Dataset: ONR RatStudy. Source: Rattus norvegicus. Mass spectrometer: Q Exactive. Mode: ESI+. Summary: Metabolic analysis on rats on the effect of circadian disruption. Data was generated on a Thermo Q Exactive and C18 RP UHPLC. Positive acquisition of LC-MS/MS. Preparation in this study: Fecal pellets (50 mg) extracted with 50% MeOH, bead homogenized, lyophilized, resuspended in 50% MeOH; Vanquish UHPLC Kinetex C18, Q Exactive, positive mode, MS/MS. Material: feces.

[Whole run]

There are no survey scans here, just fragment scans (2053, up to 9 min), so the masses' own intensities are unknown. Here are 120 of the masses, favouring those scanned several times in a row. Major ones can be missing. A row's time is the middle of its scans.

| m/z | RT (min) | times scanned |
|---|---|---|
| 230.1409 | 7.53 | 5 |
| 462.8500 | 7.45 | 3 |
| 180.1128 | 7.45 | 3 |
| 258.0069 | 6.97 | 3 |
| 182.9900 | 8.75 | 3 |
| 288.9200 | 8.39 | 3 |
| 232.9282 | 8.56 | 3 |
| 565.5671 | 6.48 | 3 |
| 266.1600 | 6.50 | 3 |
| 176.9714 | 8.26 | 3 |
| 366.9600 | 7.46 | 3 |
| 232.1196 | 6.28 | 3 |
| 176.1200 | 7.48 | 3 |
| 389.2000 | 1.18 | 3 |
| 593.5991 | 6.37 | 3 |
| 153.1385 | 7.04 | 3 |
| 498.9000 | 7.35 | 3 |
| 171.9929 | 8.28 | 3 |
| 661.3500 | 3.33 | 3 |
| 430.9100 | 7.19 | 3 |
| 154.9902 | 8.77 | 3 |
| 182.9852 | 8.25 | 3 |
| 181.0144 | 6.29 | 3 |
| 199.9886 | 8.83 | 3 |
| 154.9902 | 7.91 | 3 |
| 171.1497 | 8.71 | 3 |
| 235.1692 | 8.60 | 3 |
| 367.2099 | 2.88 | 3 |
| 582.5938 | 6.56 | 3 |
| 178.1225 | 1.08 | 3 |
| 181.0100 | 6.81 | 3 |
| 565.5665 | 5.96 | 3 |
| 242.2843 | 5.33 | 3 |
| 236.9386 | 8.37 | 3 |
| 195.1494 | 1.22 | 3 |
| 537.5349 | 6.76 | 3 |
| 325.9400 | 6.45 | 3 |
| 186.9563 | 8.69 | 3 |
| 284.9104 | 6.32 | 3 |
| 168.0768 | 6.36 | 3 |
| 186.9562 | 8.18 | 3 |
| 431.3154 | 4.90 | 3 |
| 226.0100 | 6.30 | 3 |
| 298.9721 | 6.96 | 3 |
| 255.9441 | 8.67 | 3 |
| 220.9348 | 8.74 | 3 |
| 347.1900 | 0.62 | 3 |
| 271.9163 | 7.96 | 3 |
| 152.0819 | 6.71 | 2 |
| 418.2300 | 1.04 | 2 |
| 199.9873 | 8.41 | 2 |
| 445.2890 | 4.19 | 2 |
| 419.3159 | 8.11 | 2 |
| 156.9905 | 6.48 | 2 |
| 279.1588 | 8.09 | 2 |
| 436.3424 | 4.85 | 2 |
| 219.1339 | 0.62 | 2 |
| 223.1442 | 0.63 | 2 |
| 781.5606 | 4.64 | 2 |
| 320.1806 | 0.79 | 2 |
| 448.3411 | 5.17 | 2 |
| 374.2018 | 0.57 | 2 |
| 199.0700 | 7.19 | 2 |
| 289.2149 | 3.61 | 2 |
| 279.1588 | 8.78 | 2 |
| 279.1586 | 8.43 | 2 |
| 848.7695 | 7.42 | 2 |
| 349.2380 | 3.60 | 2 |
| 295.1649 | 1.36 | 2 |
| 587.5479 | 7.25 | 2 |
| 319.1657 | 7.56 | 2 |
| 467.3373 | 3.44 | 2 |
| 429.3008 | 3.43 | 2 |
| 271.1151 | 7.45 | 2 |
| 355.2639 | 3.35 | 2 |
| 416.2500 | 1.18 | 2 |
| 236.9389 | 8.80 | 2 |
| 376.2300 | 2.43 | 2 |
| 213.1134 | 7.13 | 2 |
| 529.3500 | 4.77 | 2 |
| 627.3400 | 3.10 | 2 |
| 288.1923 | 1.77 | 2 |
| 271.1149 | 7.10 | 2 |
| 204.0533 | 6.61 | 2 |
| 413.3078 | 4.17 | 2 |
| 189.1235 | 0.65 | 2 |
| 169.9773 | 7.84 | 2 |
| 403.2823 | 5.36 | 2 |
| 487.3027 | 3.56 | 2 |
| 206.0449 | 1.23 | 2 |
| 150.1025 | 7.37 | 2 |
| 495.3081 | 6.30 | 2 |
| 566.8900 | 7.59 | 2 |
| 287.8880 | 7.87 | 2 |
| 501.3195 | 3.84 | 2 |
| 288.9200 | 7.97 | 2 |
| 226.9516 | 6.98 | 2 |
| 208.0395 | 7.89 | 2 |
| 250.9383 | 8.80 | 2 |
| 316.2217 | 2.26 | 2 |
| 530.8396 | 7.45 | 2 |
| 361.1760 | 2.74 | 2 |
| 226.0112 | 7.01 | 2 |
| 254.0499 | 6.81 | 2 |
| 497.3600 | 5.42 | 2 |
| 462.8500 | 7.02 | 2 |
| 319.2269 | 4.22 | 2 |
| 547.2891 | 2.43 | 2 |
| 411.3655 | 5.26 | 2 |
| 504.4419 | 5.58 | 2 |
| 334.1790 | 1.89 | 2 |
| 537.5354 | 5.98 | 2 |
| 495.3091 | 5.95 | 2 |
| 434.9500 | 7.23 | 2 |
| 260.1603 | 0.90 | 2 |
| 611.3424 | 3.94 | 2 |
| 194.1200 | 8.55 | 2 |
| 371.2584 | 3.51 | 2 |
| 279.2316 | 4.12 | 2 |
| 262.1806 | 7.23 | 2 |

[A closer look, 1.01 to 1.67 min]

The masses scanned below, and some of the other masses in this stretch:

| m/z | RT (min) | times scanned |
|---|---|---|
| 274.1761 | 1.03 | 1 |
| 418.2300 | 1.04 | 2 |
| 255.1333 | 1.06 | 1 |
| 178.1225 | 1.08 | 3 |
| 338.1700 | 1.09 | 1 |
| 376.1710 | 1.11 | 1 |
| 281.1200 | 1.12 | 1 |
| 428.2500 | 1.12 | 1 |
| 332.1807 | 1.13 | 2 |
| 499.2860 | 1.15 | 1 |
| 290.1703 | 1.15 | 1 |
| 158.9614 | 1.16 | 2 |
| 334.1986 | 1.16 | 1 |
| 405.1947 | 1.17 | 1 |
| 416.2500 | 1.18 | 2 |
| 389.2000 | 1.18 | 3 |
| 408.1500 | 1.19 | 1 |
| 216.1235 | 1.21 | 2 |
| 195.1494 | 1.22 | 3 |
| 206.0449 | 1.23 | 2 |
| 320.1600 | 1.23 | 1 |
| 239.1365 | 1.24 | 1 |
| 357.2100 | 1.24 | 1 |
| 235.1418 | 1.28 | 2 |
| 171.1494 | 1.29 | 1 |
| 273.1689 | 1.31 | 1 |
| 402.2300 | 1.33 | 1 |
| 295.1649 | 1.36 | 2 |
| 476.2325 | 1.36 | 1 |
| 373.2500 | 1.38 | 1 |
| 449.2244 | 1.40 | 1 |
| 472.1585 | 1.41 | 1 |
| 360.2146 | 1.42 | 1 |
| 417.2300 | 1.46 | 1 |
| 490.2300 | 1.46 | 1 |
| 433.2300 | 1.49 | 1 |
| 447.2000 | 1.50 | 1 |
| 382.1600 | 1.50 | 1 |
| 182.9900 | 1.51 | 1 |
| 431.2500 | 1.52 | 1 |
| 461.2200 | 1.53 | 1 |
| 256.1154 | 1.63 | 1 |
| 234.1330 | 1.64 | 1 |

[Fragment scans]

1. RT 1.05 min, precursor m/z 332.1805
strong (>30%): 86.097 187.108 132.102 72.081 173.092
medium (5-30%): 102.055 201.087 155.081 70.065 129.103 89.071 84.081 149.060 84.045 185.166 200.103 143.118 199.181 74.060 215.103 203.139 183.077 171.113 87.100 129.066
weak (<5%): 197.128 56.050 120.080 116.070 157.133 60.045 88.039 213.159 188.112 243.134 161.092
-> C14H26N3O6+; most likely C14H25N3O6 as [M+H]+. No structure assigned. Confidence 0.96.
Peaks:
- 70.065: C4H8N+
- 72.081: C4H10N+
- 74.060: C3H8NO+
- 84.045: C4H6NO+
- 84.081: C5H10N+
- 86.097: C5H12N+
- 89.071: C3H9N2O+
- 102.055: C4H8NO2+
- 129.066: C5H9N2O2+
- 129.103: C6H13N2O+
- 132.102: C6H14NO2+
- 143.118: C7H15N2O+ (C7H11NO5 lost)
- 149.060: C9H9O2+
- 155.081: C7H11N2O2+ (C7H15NO4 lost)
- 171.113: C8H15N2O2+ (C6H11NO4 lost)
- 173.092: C7H13N2O3+ (C7H13NO3 lost)
- 183.077: C8H11N2O3+ (C6H15NO3 lost)
- 185.166: C10H21N2O+ (C4H5NO5 lost)
- 187.108: C8H15N2O3+ (C6H11NO3 lost)
- 199.181: C11H23N2O+ (C3H3NO5 lost)
- 200.103: C8H14N3O3+ (C6H12O3 lost)
- 201.087: C8H13N2O4+ (C6H13NO2 lost)
- 203.139: C9H19N2O3+ (C5H7NO3 lost)
- 215.103: C9H15N2O4+ (C5H11NO2 lost)

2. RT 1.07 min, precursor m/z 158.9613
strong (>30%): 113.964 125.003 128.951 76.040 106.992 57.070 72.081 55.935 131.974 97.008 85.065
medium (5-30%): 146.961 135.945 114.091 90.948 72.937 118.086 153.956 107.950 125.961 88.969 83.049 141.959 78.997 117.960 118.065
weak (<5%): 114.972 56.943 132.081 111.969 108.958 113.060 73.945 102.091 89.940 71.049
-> Reads as salt cluster ion. Confidence 0.80.

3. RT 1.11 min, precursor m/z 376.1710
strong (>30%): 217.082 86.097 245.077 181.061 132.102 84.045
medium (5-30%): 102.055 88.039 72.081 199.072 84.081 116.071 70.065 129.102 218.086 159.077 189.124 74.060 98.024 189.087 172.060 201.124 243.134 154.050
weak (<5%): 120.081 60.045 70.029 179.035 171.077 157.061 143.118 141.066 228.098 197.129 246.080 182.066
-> C15H26N3O8+; most likely C15H25N3O8 as [M+H]+. No structure assigned. Confidence 0.96.
Chance of each structure for C15H25N3O8 [M+H]+:
- Asp-Glu-Leu, CC(C)CC(NC(=O)C(CCC(=O)O)NC(=O)C(N)CC(=O)O)C(=O)O (0.10)
- Asp-Glu-Ile, CCC(C)C(NC(=O)C(CCC(=O)O)NC(=O)C(N)CC(=O)O)C(=O)O (0.07)
- Glu-Asp-Ile, CCC(C)C(NC(=O)C(CC(=O)O)NC(=O)C(N)CCC(=O)O)C(=O)O (0.04)
- none of these (0.79)
Peaks:
- 60.045: C2H6NO+
- 70.029: C3H4NO+
- 70.065: C4H8N+
- 72.081: C4H10N+
- 74.060: C3H8NO+
- 84.045: C4H6NO+
- 84.081: C5H10N+
- 86.097: C5H12N+
- 88.039: C3H6NO2+
- 98.024: C4H4NO2+
- 102.055: C4H8NO2+
- 116.071: C5H10NO2+
- 120.081: C8H10N+
- 129.102: C6H13N2O+
- 132.102: C6H14NO2+
- 141.066: C6H9N2O2+
- 143.118: C7H15N2O+
- 154.050: C7H8NO3+
- 157.061: C6H9N2O3+
- 159.077: C6H11N2O3+
- 171.077: C7H11N2O3+
- 172.060: C7H10NO4+
- 179.035: C9H7O4+
- 181.061: C8H9N2O3+ (C7H17NO5 lost)
- 189.087: C7H13N2O4+ (C8H13NO4 lost)
- 189.124: C8H17N2O3+ (C7H9NO5 lost)
- 199.072: C8H11N2O4+ (C7H15NO4 lost)
- 201.124: C9H17N2O3+ (C6H9NO5 lost)
- 217.082: C8H13N2O5+ (C7H13NO3 lost)
- 243.134: C11H19N2O4+ (C4H7NO4 lost)
- 245.077: C9H13N2O6+ (C6H13NO2 lost)

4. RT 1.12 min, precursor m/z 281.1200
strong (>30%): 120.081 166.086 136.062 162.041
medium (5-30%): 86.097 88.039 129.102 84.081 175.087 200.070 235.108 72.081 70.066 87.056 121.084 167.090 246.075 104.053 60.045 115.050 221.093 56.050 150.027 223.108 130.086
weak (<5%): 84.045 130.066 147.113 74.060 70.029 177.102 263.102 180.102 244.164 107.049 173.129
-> Small ions: 115.050 C4H7N2O2+, 72.081 C4H10N+, 70.066 C4H8N+, 60.045 C2H6NO+, 56.050 C3H6N+.

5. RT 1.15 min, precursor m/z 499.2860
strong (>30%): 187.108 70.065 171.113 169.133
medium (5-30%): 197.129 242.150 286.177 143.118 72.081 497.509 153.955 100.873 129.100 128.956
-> Small ions: 72.081 C4H10N+, 70.065 C4H8N+. Possible markers: 70.065 (proline immonium).

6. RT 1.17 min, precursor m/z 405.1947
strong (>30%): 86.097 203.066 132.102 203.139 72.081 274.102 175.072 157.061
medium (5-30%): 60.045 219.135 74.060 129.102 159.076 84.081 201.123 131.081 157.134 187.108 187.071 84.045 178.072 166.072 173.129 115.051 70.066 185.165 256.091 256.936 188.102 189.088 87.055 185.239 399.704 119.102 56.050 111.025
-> C16H29N4O8+; most likely C16H28N4O8 as [M+H]+. No structure assigned. Confidence 0.98. Likely class: Polypeptides.
Peaks:
- 56.050: C3H6N+
- 60.045: C2H6NO+
- 70.066: C4H8N+
- 72.081: C4H10N+
- 74.060: C3H8NO+
- 84.045: C4H6NO+
- 84.081: C5H10N+
- 86.097: C5H12N+
- 87.055: C3H7N2O+
- 115.051: C4H7N2O2+
- 129.102: C6H13N2O+
- 131.081: C5H11N2O2+
- 132.102: C6H14NO2+
- 157.061: C6H9N2O3+
- 157.134: C8H17N2O+
- 159.076: C6H11N2O3+
- 166.072: C5H12NO5+
- 173.129: C8H17N2O2+
- 175.072: C6H11N2O4+
- 178.072: C6H12NO5+
- 185.165: C10H21N2O+
- 187.071: C7H11N2O4+
- 187.108: C8H15N2O3+
- 188.102: C7H14N3O3+
- 189.088: C7H13N2O4+
- 201.123: C9H17N2O3+
- 203.066: C7H11N2O5+
- 203.139: C9H19N2O3+
- 219.135: C9H19N2O4+ (C7H10N2O4 lost)
- 274.102: C10H16N3O6+ (C6H13NO2 lost)

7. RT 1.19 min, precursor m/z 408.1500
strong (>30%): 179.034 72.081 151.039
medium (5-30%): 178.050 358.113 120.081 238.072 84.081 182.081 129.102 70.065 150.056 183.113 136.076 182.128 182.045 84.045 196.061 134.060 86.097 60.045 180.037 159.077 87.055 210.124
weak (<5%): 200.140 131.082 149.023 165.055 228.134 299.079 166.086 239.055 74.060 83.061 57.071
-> C16H26NO11+; most likely C16H25NO11 as [M+H]+. No structure assigned. Confidence 0.92.
Chance of each structure for C16H25NO11 [M+H]+:
- COC1(C(=O)O)CC(O)C(NC(C)=O)C(C(OC(C)=O)C(O)COC(C)=O)O1 (in silico) (0.06)
- COC1(C(=O)O)CC(OC(C)=O)C(NC(C)=O)C(C(O)C(O)COC(C)=O)O1 (0.03)
- COC(COC(C)=O)C(OC(C)=O)C1OC(O)(C(=O)O)CC(O)C1NC(C)=O (in silico) (0.03)
- none of these (0.88)
Peaks:
- 60.045: C2H6NO+
- 70.065: C4H8N+
- 72.081: C4H10N+
- 84.045: C4H6NO+
- 84.081: C5H10N+
- 86.097: C5H12N+
- 120.081: C8H10N+
- 134.060: C8H8NO+
- 136.076: C8H10NO+
- 149.023: C8H5O3+
- 150.056: C8H8NO2+
- 151.039: C8H7O3+
- 178.050: C9H8NO3+
- 179.034: C9H7O4+
- 182.045: C8H8NO4+
- 182.081: C9H12NO3+
- 196.061: C9H10NO4+
- 358.113: C15H20NO9+

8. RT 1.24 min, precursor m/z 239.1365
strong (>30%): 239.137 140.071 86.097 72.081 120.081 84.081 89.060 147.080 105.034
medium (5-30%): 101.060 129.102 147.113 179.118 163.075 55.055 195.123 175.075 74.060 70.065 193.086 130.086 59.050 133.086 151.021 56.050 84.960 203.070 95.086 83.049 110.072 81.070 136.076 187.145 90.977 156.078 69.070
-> C10H20N2NaO3+; most likely C10H20N2O3 as [M+Na]+. No structure assigned. Confidence 0.90. Likely class: Carboxylic acids and derivatives. Another ion of the same compound would help confirm this.
Peaks:
- 55.055: C4H7+ (C6H13N2NaO3 lost)
- 56.050: C3H6N+ (C7H14NNaO3 lost)
- 59.050: C3H7O+ (C7H13N2NaO2 lost)
- 69.070: C5H9+ (C5H11N2NaO3 lost)
- 70.065: C4H8N+ (C6H12NNaO3 lost)
- 72.081: C4H10N+ (C6H10NNaO3 lost)
- 74.060: C3H8NO+ (C7H12NNaO2 lost)
- 81.070: C6H9+ (C4H11N2NaO3 lost)
- 83.049: C5H7O+ (C5H13N2NaO2 lost)
- 84.081: C5H10N+ (C5H10NNaO3 lost)
- 86.097: C5H12N+ (C5H8NNaO3 lost)
- 89.060: C4H9O2+ (C6H11N2NaO lost)
- 95.086: C7H11+ (C3H9N2NaO3 lost)
- 101.060: C5H9O2+ (C5H11N2NaO lost)
- 105.034: C7H5O+
- 120.081: C8H10N+
- 129.102: C6H13N2O+ (C4H7NaO2 lost)
- 130.086: C6H12NO2+ (C4H8NNaO lost)
- 133.086: C6H13O3+ (C4H7N2Na lost)
- 136.076: C8H10NO+
- 140.071: C7H10NO2+
- 147.080: C10H11O+
- 147.113: C6H15N2O2+ (C4H5NaO lost)
- 179.118: C10H15N2O+
- 187.145: C9H19N2O2+ (CHNaO lost)
- 239.137: C10H20N2NaO3+ (precursor)

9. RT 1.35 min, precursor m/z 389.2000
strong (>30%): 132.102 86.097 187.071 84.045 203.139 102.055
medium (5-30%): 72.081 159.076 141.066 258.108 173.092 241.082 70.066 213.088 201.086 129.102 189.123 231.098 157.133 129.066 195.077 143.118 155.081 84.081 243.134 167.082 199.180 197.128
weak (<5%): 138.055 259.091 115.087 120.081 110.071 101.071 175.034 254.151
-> C16H29N4O7+; most likely C16H28N4O7 as [M+H]+. No structure assigned. Confidence 0.99.
Peaks:
- 70.066: C4H8N+
- 72.081: C4H10N+
- 84.045: C4H6NO+
- 84.081: C5H10N+
- 86.097: C5H12N+
- 102.055: C4H8NO2+
- 115.087: C5H11N2O+
- 129.066: C5H9N2O2+
- 129.102: C6H13N2O+
- 132.102: C6H14NO2+
- 138.055: C7H8NO2+
- 141.066: C6H9N2O2+
- 143.118: C7H15N2O+
- 155.081: C7H11N2O2+
- 157.133: C8H17N2O+
- 159.076: C6H11N2O3+
- 167.082: C8H11N2O2+
- 173.092: C7H13N2O3+
- 187.071: C7H11N2O4+
- 189.123: C8H17N2O3+
- 195.077: C9H11N2O3+ (C7H18N2O4 lost)
- 197.128: C10H17N2O2+ (C6H12N2O5 lost)
- 199.180: C11H23N2O+ (C5H6N2O6 lost)
- 201.086: C8H13N2O4+ (C8H16N2O3 lost)
- 203.139: C9H19N2O3+ (C7H10N2O4 lost)
- 213.088: C9H13N2O4+ (C7H16N2O3 lost)
- 231.098: C9H15N2O5+ (C7H14N2O2 lost)
- 241.082: C10H13N2O5+ (C6H16N2O2 lost)
- 243.134: C11H19N2O4+ (C5H10N2O3 lost)
- 258.108: C10H16N3O5+ (C6H13NO2 lost)
- 259.091: C10H15N2O6+ (C6H14N2O lost)

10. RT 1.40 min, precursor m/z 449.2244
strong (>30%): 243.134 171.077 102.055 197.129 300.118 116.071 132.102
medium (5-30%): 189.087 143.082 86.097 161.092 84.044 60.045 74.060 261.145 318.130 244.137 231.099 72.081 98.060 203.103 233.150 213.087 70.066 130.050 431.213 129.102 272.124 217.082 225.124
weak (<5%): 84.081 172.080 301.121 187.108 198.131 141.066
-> C18H33N4O9+; most likely C18H32N4O9 as [M+H]+. No structure assigned. Confidence 0.95.
Chance of each structure for C18H32N4O9 [M+H]+:
- CC(C)CC(NC(=O)C(CCC(=O)O)NC(=O)C(NC(=O)C(N)CO)C(C)O)C(=O)O (in silico) (0.12)
- CCC(C)C(NC(=O)C(CCC(=O)O)NC(=O)C(NC(=O)C(N)CO)C(C)O)C(=O)O (in silico) (0.03)
- none of these (0.85)
Peaks:
- 60.045: C2H6NO+
- 70.066: C4H8N+
- 72.081: C4H10N+
- 74.060: C3H8NO+
- 84.044: C4H6NO+
- 86.097: C5H12N+
- 98.060: C5H8NO+
- 102.055: C4H8NO2+
- 116.071: C5H10NO2+
- 129.102: C6H13N2O+
- 130.050: C5H8NO3+
- 132.102: C6H14NO2+
- 143.082: C6H11N2O2+
- 161.092: C6H13N2O3+
- 171.077: C7H11N2O3+
- 189.087: C7H13N2O4+
- 197.129: C10H17N2O2+
- 203.103: C8H15N2O4+
- 213.087: C9H13N2O4+
- 217.082: C8H13N2O5+
- 225.124: C11H17N2O3+
- 231.099: C9H15N2O5+
- 233.150: C10H21N2O4+
- 243.134: C11H19N2O4+
- 261.145: C11H21N2O5+ (C7H12N2O4 lost)
- 272.124: C11H18N3O5+ (C7H15NO4 lost)
- 300.118: C12H18N3O6+ (C6H15NO3 lost)
- 318.130: C12H20N3O7+ (C6H13NO2 lost)
- 431.213: C18H31N4O8+ (H2O lost)

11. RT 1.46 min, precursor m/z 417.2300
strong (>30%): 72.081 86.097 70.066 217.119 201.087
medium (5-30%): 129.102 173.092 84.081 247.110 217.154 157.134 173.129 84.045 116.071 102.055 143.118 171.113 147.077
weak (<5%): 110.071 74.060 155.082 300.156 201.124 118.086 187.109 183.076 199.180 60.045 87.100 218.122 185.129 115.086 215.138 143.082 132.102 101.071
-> Small ions: 157.134 C8H17N2O+, 143.118 C7H15N2O+, 116.071 C5H10NO2+, 102.055 C4H8NO2+, 86.097 C5H12N+, 84.081 C5H10N+, 84.045 C4H6NO+, 72.081 C4H10N+, 70.066 C4H8N+. Possible markers: 86.097 (leucine or isoleucine immonium), 84.081 (lysine or pipecolate immonium), 70.066 (proline immonium).

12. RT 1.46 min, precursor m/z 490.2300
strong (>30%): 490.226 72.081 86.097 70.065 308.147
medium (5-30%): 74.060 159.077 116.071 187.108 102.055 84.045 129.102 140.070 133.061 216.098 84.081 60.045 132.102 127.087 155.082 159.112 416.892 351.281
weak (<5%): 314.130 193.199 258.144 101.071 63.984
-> Tentative composition C22H36NO11+. A better scan would help confirm this. Confidence 0.53.
Chance of each structure:
- C=CC1C(OC2OC(CO)C(O)C(O)C2O)OC=C(C(=O)OC)C1CC(=O)OCC[N+](C)(C)C as [M]+ (in silico) (0.06)
- C=C(C)CCOC(=O)CC1C(C(=O)OC)=COC(OC2OC(CO)C(O)C(O)C2O)C1=CC as [M+NH4]+ (0.06)
- none of these (0.88)
Peaks:
- 60.045: C2H6NO+
- 70.065: C4H8N+
- 72.081: C4H10N+
- 74.060: C3H8NO+
- 84.045: C4H6NO+
- 84.081: C5H10N+
- 86.097: C5H12N+
- 102.055: C4H8NO2+
- 116.071: C5H10NO2+
- 132.102: C6H14NO2+
- 140.070: C7H10NO2+
- 490.226: C22H36NO11+ (precursor)

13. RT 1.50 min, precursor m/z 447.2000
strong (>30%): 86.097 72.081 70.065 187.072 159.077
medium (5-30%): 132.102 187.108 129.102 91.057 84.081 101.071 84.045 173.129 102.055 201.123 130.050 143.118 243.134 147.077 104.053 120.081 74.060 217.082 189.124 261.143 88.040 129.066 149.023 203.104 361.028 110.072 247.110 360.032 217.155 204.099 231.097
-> Small ions: 147.077 C5H11N2O3+, 130.050 C5H8NO3+, 129.066 C5H9N2O2+, 120.081 C8H10N+, 102.055 C4H8NO2+, 101.071 C4H9N2O+, 88.040 C3H6NO2+, 86.097 C5H12N+, 84.081 C5H10N+, 84.045 C4H6NO+, 74.060 C3H8NO+, 72.081 C4H10N+, 70.065 C4H8N+. Possible markers: 86.097 (leucine or isoleucine immonium), 84.081 (lysine or pipecolate immonium), 84.045 (glutamate or glutamine fragment).

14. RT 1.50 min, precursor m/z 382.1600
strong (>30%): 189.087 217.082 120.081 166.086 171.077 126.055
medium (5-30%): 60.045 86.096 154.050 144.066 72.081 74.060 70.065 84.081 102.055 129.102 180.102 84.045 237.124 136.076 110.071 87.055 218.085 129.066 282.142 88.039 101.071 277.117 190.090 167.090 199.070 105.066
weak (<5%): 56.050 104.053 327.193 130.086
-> C17H24N3O7+; most likely C17H23N3O7 as [M+H]+. No structure assigned. Confidence 0.99.
Chance of each structure for C17H23N3O7 [M+H]+:
- Thr-Asp-Phe, CC(O)C(N)C(=O)NC(CC(=O)O)C(=O)NC(Cc1ccccc1)C(=O)O (0.13)
- Asp-Thr-Phe, CC(O)C(NC(=O)C(N)CC(=O)O)C(=O)NC(Cc1ccccc1)C(=O)O (0.05)
- none of these (0.82)
Peaks:
- 60.045: C2H6NO+
- 70.065: C4H8N+
- 72.081: C4H10N+
- 74.060: C3H8NO+
- 84.045: C4H6NO+
- 84.081: C5H10N+
- 86.096: C5H12N+
- 87.055: C3H7N2O+
- 88.039: C3H6NO2+
- 101.071: C4H9N2O+
- 102.055: C4H8NO2+
- 105.066: C3H9N2O2+
- 110.071: C5H8N3+
- 120.081: C8H10N+
- 126.055: C6H8NO2+
- 129.066: C5H9N2O2+
- 129.102: C6H13N2O+
- 136.076: C8H10NO+
- 144.066: C6H10NO3+
- 154.050: C7H8NO3+
- 166.086: C9H12NO2+
- 171.077: C7H11N2O3+
- 180.102: C10H14NO2+
- 189.087: C7H13N2O4+ (C10H11NO3 lost)
- 199.070: C8H11N2O4+ (C9H13NO3 lost)
- 217.082: C8H13N2O5+ (C9H11NO2 lost)
- 237.124: C12H17N2O3+ (C5H7NO4 lost)
- 277.117: C14H17N2O4+ (C3H7NO3 lost)

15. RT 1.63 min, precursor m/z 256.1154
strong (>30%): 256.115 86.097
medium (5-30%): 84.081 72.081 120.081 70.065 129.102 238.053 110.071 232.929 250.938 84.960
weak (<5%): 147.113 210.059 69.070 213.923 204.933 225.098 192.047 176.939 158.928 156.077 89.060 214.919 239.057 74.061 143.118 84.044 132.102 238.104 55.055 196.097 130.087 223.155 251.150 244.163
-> C10H19NNaO5+; most likely C10H19NO5 as [M+Na]+. No structure assigned. Another ion of the same compound would help confirm this. Confidence 0.92.
Peaks:
- 69.070: C5H9+ (C5H10NNaO5 lost)
- 70.065: C4H8N+ (C6H11NaO5 lost)
- 72.081: C4H10N+ (C6H9NaO5 lost)
- 74.061: C3H8NO+ (C7H11NaO4 lost)
- 84.044: C4H6NO+ (C6H13NaO4 lost)
- 84.081: C5H10N+ (C5H9NaO5 lost)
- 86.097: C5H12N+ (C5H7NaO5 lost)
- 89.060: C4H9O2+ (C6H10NNaO3 lost)
- 120.081: C8H10N+
- 132.102: C6H14NO2+ (C4H5NaO3 lost)
- 238.104: C10H17NNaO4+ (H2O lost)
- 256.115: C10H19NNaO5+ (precursor)

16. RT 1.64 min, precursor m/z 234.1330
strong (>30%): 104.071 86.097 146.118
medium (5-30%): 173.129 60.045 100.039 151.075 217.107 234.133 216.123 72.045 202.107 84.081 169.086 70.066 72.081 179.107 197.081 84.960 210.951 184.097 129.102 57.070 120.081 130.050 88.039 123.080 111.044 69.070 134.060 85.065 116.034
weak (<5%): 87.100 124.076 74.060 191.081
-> Elutes with scan 15, and together they fit one molecule, C10H19NO5, as [M+Na]+ there and [M+H]+ here. [M+H]+ of C10H19NO5; best candidate, uncertain: Methyl pantothenate, COC(=O)CCNC(=O)C(O)C(C)(C)CO. Confidence 0.50. Likely class: Carboxylic acids and derivatives. A better scan would help confirm this.
Chance of each structure for C10H19NO5 [M+H]+:
- Methyl pantothenate, COC(=O)CCNC(=O)C(O)C(C)(C)CO (0.50)
- none of these (0.50)
Peaks:
- 57.070: C4H9+ (C6H11NO5 lost)
- 60.045: C2H6NO+ (C8H14O4 lost)
- 69.070: C5H9+ (C5H11NO5 lost)
- 70.066: C4H8N+ (C6H12O5 lost)
- 72.045: C3H6NO+ (C7H14O4 lost)
- 72.081: C4H10N+ (C6H10O5 lost)
- 84.081: C5H10N+ (C5H10O5 lost)
- 85.065: C5H9O+ (C5H11NO4 lost)
- 86.097: C5H12N+ (C5H8O5 lost)
- 88.039: C3H6NO2+ (C7H14O3 lost)
- 100.039: C4H6NO2+ (C6H14O3 lost)
- 104.071: C4H10NO2+ (C6H10O3 lost)
- 111.044: C6H7O2+
- 116.034: C4H6NO3+ (C6H14O2 lost)
- 120.081: C8H10N+
- 123.080: C8H11O+
- 130.050: C5H8NO3+ (C5H12O2 lost)
- 134.060: C8H8NO+
- 146.118: C7H16NO2+ (C3H4O3 lost)
- 151.075: C9H11O2+
- 169.086: C9H13O3+
- 184.097: C9H14NO3+
- 202.107: C9H16NO4+ (CH4O lost)
- 216.123: C10H18NO4+ (H2O lost)
- 217.107: C10H17O5+ (NH3 lost)
- 234.133: C10H20NO5+ (precursor)

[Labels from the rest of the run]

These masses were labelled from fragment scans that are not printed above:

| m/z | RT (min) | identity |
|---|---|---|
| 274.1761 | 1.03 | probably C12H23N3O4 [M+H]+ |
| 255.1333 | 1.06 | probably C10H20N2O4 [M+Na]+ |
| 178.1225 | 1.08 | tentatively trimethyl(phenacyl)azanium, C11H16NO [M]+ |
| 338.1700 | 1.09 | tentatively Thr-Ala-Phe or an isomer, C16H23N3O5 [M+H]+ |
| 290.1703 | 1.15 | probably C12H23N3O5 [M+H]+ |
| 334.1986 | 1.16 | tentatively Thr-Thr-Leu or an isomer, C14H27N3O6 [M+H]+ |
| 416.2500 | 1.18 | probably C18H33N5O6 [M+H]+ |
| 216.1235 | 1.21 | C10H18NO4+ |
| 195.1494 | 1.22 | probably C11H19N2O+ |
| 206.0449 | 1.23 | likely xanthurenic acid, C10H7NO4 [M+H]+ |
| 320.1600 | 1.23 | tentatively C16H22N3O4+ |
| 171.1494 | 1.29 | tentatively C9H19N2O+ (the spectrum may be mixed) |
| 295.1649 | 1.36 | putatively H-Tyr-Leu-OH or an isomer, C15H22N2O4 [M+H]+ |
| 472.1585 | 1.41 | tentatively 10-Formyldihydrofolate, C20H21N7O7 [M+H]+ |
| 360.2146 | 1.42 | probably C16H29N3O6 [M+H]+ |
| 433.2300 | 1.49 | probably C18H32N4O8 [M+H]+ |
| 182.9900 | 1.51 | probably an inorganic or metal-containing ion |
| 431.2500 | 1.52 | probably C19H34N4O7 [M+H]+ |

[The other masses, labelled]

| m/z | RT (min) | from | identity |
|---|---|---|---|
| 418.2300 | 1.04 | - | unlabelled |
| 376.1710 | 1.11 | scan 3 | probably C15H25N3O8 [M+H]+ |
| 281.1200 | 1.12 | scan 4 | unlabelled |
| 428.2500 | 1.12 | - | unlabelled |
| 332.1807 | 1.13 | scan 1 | probably C14H25N3O6 [M+H]+ |
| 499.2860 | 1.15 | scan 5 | unlabelled |
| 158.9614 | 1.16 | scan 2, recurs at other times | probably a salt cluster ion (perhaps background, or a peak's tail) |
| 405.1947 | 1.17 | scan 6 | probably C16H28N4O8 [M+H]+ |
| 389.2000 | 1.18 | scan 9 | probably C16H28N4O7 [M+H]+ |
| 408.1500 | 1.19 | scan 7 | probably C16H25NO11 [M+H]+ |
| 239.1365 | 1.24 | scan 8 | probably C10H20N2O3 [M+Na]+ |
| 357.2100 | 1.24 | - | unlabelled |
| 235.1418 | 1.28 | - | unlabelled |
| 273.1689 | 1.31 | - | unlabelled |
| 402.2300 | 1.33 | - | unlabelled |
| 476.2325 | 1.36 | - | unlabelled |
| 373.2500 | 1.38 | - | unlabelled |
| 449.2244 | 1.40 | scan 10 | probably C18H32N4O9 [M+H]+ |
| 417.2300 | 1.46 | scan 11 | unlabelled |
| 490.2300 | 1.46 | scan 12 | tentatively C22H36NO11+ |
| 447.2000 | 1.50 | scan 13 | unlabelled |
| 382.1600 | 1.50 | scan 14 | probably C17H23N3O7 [M+H]+ |
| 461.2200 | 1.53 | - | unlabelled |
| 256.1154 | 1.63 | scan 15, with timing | probably [M+Na]+ of the molecule that gives 234.1330 (tentatively Methyl pantothenate) |
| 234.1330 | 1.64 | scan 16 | tentatively Methyl pantothenate, C10H19NO5 [M+H]+ |

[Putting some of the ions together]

- At 1.64 min, 2 masses probably come from one molecule, tentatively Methyl pantothenate (C10H19NO5): 234.1330 [M+H]+ and 256.1154 [M+Na]+.